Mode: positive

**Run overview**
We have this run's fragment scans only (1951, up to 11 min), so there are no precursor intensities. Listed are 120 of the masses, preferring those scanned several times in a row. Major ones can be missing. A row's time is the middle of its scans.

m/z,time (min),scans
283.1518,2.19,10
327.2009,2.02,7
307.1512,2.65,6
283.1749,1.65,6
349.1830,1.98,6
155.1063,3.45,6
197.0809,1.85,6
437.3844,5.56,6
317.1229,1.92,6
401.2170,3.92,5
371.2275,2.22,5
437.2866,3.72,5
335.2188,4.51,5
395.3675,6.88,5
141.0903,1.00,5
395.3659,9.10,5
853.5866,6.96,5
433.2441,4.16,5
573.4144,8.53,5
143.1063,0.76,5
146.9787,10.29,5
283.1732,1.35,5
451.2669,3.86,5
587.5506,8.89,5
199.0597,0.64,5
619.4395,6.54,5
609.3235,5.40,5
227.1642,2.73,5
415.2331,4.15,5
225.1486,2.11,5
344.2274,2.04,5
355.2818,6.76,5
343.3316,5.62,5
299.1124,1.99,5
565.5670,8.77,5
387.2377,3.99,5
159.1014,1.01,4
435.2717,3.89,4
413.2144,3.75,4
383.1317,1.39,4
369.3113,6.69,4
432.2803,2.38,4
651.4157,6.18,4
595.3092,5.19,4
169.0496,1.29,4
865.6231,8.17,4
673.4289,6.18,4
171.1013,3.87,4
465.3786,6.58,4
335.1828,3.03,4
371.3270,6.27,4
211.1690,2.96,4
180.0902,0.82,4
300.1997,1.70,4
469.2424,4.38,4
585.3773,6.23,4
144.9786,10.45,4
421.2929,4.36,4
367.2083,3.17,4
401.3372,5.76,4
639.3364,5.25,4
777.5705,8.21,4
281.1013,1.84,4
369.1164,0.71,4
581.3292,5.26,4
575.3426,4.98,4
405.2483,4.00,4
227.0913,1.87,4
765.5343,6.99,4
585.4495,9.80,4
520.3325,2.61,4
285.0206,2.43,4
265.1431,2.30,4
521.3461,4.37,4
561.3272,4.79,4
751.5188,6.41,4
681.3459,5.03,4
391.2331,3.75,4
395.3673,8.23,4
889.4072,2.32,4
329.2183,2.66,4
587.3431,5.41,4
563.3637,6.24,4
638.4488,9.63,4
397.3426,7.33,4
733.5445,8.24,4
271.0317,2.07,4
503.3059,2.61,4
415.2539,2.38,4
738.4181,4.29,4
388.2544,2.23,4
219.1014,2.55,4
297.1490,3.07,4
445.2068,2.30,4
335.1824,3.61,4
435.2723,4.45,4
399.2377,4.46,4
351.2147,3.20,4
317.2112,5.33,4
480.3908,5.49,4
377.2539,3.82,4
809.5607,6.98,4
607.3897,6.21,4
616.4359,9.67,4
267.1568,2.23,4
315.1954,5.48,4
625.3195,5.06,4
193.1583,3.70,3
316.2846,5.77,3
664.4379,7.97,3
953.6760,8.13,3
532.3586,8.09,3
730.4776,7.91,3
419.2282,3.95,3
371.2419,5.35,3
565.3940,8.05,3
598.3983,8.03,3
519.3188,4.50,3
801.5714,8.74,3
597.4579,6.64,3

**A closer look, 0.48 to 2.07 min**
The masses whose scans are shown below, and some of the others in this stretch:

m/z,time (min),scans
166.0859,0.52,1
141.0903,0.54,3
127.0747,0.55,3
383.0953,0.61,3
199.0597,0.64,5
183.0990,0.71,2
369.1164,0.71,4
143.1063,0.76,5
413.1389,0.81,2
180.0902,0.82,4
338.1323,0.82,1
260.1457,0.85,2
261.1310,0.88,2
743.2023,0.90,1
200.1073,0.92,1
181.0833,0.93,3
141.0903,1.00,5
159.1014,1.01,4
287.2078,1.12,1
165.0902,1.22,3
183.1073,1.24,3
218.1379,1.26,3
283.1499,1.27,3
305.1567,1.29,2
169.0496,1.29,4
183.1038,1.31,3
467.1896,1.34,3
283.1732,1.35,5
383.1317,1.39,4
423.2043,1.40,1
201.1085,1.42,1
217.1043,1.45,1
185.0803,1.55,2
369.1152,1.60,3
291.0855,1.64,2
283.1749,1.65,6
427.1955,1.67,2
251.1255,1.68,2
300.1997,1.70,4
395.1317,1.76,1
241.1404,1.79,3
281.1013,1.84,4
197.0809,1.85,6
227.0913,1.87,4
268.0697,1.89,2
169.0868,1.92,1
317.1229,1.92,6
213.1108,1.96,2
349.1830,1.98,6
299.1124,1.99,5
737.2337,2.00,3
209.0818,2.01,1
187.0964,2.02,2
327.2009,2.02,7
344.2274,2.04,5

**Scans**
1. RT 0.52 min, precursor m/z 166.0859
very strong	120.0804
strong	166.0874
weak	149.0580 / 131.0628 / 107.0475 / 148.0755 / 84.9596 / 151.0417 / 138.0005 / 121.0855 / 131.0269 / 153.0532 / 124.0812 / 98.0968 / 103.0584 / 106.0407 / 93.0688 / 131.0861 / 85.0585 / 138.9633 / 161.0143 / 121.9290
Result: Ion formula probably C9H12NO2+. This scan alone may not settle the call.
Assigned peaks: 120.0804: C8H10N+ loss of CH2O2; 166.0874: precursor

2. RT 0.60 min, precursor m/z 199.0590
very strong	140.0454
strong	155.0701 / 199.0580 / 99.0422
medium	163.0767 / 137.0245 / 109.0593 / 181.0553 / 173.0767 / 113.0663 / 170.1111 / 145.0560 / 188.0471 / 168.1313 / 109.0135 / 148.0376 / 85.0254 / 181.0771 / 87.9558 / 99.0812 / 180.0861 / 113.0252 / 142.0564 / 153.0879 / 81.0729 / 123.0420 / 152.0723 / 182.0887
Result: Tentatively Syringic acid, COc1cc(C(=O)O)cc(OC)c1O (C9H10O5, [M+H]+). This scan alone may not settle the call.
Assigned peaks: 109.0135: C2H5O5+ loss of C7H6; 140.0454: C7H8O3+•; 155.0701: C8H11O3+ loss of CO2; 199.0580: precursor
Candidates for C9H10O5 [M+H]+, with the chance of each: 0.53 Syringic acid, COc1cc(C(=O)O)cc(OC)c1O; 0.16 3-Hydroxy-4,5-dimethoxybenzoic acid, COc1cc(C(=O)O)cc(O)c1OC; 0.31 something else

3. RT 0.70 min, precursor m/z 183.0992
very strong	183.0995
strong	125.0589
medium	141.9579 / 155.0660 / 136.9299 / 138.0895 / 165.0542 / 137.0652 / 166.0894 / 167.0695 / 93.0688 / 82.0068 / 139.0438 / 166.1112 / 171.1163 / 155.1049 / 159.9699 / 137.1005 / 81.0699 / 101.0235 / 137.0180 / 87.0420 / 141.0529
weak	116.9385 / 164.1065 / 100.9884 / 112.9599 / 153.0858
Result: Reads as inorganic or metal-containing ion. This scan alone may not settle the call.

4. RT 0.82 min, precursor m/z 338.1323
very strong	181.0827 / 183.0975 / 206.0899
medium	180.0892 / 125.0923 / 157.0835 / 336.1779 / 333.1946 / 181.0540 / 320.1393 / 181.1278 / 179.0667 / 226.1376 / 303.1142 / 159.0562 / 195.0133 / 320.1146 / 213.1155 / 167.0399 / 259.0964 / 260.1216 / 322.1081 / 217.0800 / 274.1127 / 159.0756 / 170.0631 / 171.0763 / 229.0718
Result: Ion formula probably C13H21N3NaO6+.
Assigned peaks: 157.0835: C6H14NaO3+ loss of C7H7N3O3; 159.0756: C6H11N2O3+ loss of C7H10NNaO3; 171.0763: C7H11N2O3+ loss of C6H10NNaO3; 180.0892: C9H12N2O2+•; 181.0827: C8H14NaO3+ loss of C5H7N3O3; 183.0975: C5H15N2O5+ loss of C8H6NNaO; 206.0899: C8H13N3NaO2+ loss of C5H8O4

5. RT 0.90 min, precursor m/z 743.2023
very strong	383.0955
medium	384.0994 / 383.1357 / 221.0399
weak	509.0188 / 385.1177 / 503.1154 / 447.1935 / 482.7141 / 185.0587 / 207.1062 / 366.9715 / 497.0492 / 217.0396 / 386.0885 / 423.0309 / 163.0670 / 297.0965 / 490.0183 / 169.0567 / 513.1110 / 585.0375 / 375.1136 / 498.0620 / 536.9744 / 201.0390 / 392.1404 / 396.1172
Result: Ion formula probably C30H40NaO20+. This scan alone may not settle the call.
Assigned peaks: 503.1154: C22H24NaO12+

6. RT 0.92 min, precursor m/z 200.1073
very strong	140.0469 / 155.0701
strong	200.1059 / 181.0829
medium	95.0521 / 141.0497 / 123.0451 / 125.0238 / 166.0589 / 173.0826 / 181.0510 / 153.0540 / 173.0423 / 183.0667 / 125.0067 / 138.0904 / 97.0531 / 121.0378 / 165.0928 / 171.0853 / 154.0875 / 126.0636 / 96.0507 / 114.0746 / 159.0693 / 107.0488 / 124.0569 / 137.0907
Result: Ion formula probably C13H14NO+. This scan alone may not settle the call. Some main peaks are unassigned, so the spectrum may be mixed.

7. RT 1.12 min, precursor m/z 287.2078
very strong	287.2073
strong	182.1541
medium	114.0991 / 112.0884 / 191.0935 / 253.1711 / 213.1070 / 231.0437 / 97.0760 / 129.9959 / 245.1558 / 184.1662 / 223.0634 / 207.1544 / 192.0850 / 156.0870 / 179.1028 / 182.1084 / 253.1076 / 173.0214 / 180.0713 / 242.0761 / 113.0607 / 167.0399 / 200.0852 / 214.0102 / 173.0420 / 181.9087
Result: Small ions: 97.0760 C5H9N2+.

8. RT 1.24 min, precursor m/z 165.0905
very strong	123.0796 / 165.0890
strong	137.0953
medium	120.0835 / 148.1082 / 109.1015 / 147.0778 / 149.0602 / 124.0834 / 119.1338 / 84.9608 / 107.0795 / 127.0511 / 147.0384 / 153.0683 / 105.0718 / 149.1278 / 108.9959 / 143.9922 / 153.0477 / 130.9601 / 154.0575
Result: Precursor loses CO to 137.0953, C2H2O to 123.0796. Small ions: 109.1015 C8H13+. Ranked ion formulas (unconfirmed): C10H13O2+ 0.39.

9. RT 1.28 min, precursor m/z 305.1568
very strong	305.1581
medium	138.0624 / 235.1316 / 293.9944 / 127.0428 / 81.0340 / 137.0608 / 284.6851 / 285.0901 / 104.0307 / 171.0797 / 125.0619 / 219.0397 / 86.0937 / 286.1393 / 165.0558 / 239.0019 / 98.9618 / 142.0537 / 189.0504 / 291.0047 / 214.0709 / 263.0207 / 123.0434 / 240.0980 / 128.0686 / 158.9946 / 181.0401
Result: Ion formula probably C12H26NaO7+. This ion alone may not settle the call.

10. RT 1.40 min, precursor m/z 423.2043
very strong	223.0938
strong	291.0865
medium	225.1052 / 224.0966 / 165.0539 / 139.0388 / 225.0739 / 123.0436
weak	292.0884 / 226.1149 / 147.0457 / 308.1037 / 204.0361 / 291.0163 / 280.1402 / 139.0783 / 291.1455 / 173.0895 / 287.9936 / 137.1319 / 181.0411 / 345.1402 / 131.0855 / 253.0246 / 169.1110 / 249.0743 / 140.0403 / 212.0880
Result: Small ions: 139.0388 C7H7O3+, 123.0436 C7H7O2+.

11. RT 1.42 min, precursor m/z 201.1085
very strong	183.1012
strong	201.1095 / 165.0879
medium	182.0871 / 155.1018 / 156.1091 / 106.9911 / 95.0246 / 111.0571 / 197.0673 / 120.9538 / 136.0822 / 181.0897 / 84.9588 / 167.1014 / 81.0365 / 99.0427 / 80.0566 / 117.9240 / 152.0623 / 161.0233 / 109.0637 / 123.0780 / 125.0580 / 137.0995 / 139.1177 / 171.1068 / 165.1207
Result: Precursor loses 2 H2O to 165.0879, CH2O2 to 155.1018.

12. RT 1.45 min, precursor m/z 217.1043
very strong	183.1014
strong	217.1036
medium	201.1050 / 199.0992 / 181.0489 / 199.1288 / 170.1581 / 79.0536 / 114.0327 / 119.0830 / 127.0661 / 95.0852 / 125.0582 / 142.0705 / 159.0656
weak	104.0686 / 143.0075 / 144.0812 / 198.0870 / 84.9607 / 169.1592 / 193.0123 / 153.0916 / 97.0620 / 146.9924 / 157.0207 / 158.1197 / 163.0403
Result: Small ions: 79.0536 C6H7+.

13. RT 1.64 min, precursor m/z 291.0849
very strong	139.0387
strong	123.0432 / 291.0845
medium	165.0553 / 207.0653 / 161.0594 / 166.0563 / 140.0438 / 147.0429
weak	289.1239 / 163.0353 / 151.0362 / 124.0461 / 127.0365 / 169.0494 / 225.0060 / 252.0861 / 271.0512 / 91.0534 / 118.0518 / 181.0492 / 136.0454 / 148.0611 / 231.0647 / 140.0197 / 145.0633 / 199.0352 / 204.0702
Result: [M+H]+ of C15H14O6, probably epicatechin, Oc1cc(O)c2c(c1)OC(c1ccc(O)c(O)c1)C(O)C2. Likely class: Flavonoids.
Assigned peaks: 123.0432: C7H7O2+ loss of C8H8O4; 139.0387: C7H7O3+ loss of C8H8O3; 147.0429: C9H7O2+ loss of C6H8O4; 161.0594: C10H9O2+ loss of C5H6O4; 207.0653: C11H11O4+ loss of C4H4O2; 291.0845: precursor
Candidates for C15H14O6 [M+H]+, with the chance of each: 0.81 epicatechin, Oc1cc(O)c2c(c1)OC(c1ccc(O)c(O)c1)C(O)C2; 0.19 something else

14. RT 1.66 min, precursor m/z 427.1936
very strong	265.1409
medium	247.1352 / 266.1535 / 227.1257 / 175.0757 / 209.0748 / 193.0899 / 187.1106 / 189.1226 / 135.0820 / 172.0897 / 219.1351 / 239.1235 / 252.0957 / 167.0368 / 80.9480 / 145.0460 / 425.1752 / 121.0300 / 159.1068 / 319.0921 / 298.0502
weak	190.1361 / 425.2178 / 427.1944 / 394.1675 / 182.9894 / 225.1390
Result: Ion formula probably C19H32NaO9+.
Assigned peaks: 145.0460: C4H10NaO4+; 175.0757: C11H11O2+; 182.9894: C5H4NaO6+; 187.1106: C13H15O+; 219.1351: C12H20NaO2+; 227.1257: C10H20NaO4+; 265.1409: C13H22NaO4+ loss of C6H10O5; 427.1944: precursor

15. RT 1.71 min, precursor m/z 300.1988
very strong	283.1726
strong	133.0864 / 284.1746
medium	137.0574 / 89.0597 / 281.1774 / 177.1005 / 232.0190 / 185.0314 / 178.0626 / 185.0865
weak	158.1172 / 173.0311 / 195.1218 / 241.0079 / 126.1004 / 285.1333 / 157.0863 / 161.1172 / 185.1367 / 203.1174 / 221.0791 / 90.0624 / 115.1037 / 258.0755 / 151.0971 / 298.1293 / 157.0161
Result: Ion formula probably C16H30NO2S+. This scan alone may not settle the call.
Assigned peaks: 158.1172: C8H16NO2+ loss of C8H14S; 283.1726: C16H27O2S+ loss of NH3

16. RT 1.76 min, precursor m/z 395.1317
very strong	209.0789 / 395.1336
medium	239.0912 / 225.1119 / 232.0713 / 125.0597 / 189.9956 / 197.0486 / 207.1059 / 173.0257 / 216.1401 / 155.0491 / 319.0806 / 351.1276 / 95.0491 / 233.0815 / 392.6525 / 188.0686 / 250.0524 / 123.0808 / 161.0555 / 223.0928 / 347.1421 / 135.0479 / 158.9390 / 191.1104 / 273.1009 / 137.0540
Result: Small ions: 125.0597 C7H9O2+, 123.0808 C8H11O+, 95.0491 C6H7O+.

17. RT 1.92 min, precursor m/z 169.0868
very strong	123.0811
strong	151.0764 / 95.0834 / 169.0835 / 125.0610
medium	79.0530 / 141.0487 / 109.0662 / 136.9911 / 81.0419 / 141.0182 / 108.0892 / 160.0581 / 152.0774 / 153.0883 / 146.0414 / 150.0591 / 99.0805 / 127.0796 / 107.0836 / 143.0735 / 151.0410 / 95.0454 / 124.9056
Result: The ion is C9H13O3+. This scan alone may not settle the call.

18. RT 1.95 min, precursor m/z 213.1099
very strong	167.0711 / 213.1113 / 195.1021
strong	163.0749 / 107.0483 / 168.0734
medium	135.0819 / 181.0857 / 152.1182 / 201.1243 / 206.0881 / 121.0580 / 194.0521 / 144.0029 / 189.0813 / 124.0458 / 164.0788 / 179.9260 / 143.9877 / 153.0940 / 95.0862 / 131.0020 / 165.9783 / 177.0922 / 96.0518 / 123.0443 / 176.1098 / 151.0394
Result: No confident match or formula.

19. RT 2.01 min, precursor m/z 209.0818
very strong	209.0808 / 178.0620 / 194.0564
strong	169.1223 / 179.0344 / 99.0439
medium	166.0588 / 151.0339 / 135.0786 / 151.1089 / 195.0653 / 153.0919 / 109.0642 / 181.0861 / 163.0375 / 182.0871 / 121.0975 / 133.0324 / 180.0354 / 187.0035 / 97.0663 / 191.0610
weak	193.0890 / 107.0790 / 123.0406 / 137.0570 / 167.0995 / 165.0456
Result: Likely formula C11H12O4 ([M+H]+, ion C11H13O4+). This scan alone may not settle the call.
Assigned peaks: 99.0439: C5H7O2+ loss of C6H6O2; 109.0642: C7H9O+ loss of C4H4O3; 178.0620: C10H10O3+•; 179.0344: C9H7O4+ loss of C2H6; 181.0861: C10H13O3+ loss of CO; 194.0564: C10H10O4+•; 195.0653: C10H11O4+ loss of CH2; 209.0808: precursor
Candidates for C11H12O4 [M+H]+, with the chance of each: 0.19 4,6,7-trimethoxy-1-benzofuran, COc1cc(OC)c2ccoc2c1OC; 0.04 4,5,7-trimethoxy-2-benzofuran, COc1cc(OC)c2cocc2c1OC; 0.04 4,5,6-trimethoxy-1-benzofuran, COc1cc2occc2c(OC)c1OC; 0.73 something else

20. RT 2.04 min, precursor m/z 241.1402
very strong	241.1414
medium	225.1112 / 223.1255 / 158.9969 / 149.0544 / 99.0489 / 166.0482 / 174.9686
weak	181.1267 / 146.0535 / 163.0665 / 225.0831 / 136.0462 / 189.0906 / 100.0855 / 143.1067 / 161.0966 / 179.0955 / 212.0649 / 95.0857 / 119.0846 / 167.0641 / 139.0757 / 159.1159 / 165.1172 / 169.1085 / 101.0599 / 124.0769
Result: Ion formula probably C11H22NaO4+. This scan alone may not settle the call.

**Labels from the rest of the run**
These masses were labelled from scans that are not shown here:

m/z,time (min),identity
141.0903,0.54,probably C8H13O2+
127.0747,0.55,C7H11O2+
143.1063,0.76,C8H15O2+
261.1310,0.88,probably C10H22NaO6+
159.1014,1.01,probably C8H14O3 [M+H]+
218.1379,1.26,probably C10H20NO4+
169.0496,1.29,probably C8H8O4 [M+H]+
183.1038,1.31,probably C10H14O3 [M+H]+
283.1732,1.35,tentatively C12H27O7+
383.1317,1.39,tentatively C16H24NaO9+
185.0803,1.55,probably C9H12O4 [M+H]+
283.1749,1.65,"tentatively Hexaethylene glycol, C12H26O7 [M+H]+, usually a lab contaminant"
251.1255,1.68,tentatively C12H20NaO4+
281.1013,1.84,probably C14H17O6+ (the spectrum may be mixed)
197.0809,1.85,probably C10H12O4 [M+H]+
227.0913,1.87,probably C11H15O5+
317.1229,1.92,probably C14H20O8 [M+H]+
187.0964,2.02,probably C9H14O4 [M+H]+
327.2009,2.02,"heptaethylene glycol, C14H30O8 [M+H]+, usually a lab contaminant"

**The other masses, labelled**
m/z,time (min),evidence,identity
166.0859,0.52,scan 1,tentatively C9H12NO2+
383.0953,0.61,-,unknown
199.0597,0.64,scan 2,"tentatively Syringic acid, C9H10O5 [M+H]+"
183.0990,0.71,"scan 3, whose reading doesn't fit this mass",unknown
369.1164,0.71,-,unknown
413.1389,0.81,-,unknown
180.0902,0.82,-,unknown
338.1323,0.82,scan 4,tentatively C13H21N3NaO6+
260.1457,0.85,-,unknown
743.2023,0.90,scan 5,tentatively C30H40NaO20+
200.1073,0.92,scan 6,tentatively C13H14NO+ (the spectrum may be mixed)
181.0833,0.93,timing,probably [M+Na]+ of the molecule that gives 159.1014 (C8H14O3)
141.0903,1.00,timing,probably [M+H-H2O]+ of the molecule that gives 159.1014 (C8H14O3)
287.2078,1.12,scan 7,unknown
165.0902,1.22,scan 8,unknown
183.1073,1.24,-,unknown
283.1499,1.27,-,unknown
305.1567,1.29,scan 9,tentatively C12H26NaO7+
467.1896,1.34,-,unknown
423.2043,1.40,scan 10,unknown
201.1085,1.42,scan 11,unknown
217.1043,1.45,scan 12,unknown
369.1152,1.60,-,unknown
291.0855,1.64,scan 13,"likely epicatechin, C15H14O6 [M+H]+"
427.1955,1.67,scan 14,tentatively C19H32NaO9+
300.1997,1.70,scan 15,tentatively C16H30NO2S+
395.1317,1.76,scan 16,unknown
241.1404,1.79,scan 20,tentatively C11H22NaO4+
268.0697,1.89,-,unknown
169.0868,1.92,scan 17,probably C9H13O3+
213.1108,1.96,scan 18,unknown
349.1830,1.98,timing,"probably [M+Na]+ of the molecule that gives 327.2009 (heptaethylene glycol), usually a lab contaminant"
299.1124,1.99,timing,probably [M+H-H2O]+ of the molecule that gives 317.1229 (C14H20O8)
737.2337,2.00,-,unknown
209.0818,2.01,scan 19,probably C11H12O4 [M+H]+
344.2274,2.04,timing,"probably [M+NH4]+ of the molecule that gives 327.2009 (heptaethylene glycol), usually a lab contaminant"

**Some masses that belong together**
- At 1.01 min, 3 masses probably come from one molecule, C8H14O3: 159.1014 [M+H]+, 181.0833 [M+Na]+ and 141.0903 [M+H-H2O]+.
- At 1.92 min, 2 masses probably come from one molecule, C14H20O8: 317.1229 [M+H]+ and 299.1124 [M+H-H2O]+.
- At 2.02 min, 3 masses probably come from one molecule, heptaethylene glycol (C14H30O8), usually a lab contaminant: 327.2009 [M+H]+, 349.1830 [M+Na]+ and 344.2274 [M+NH4]+.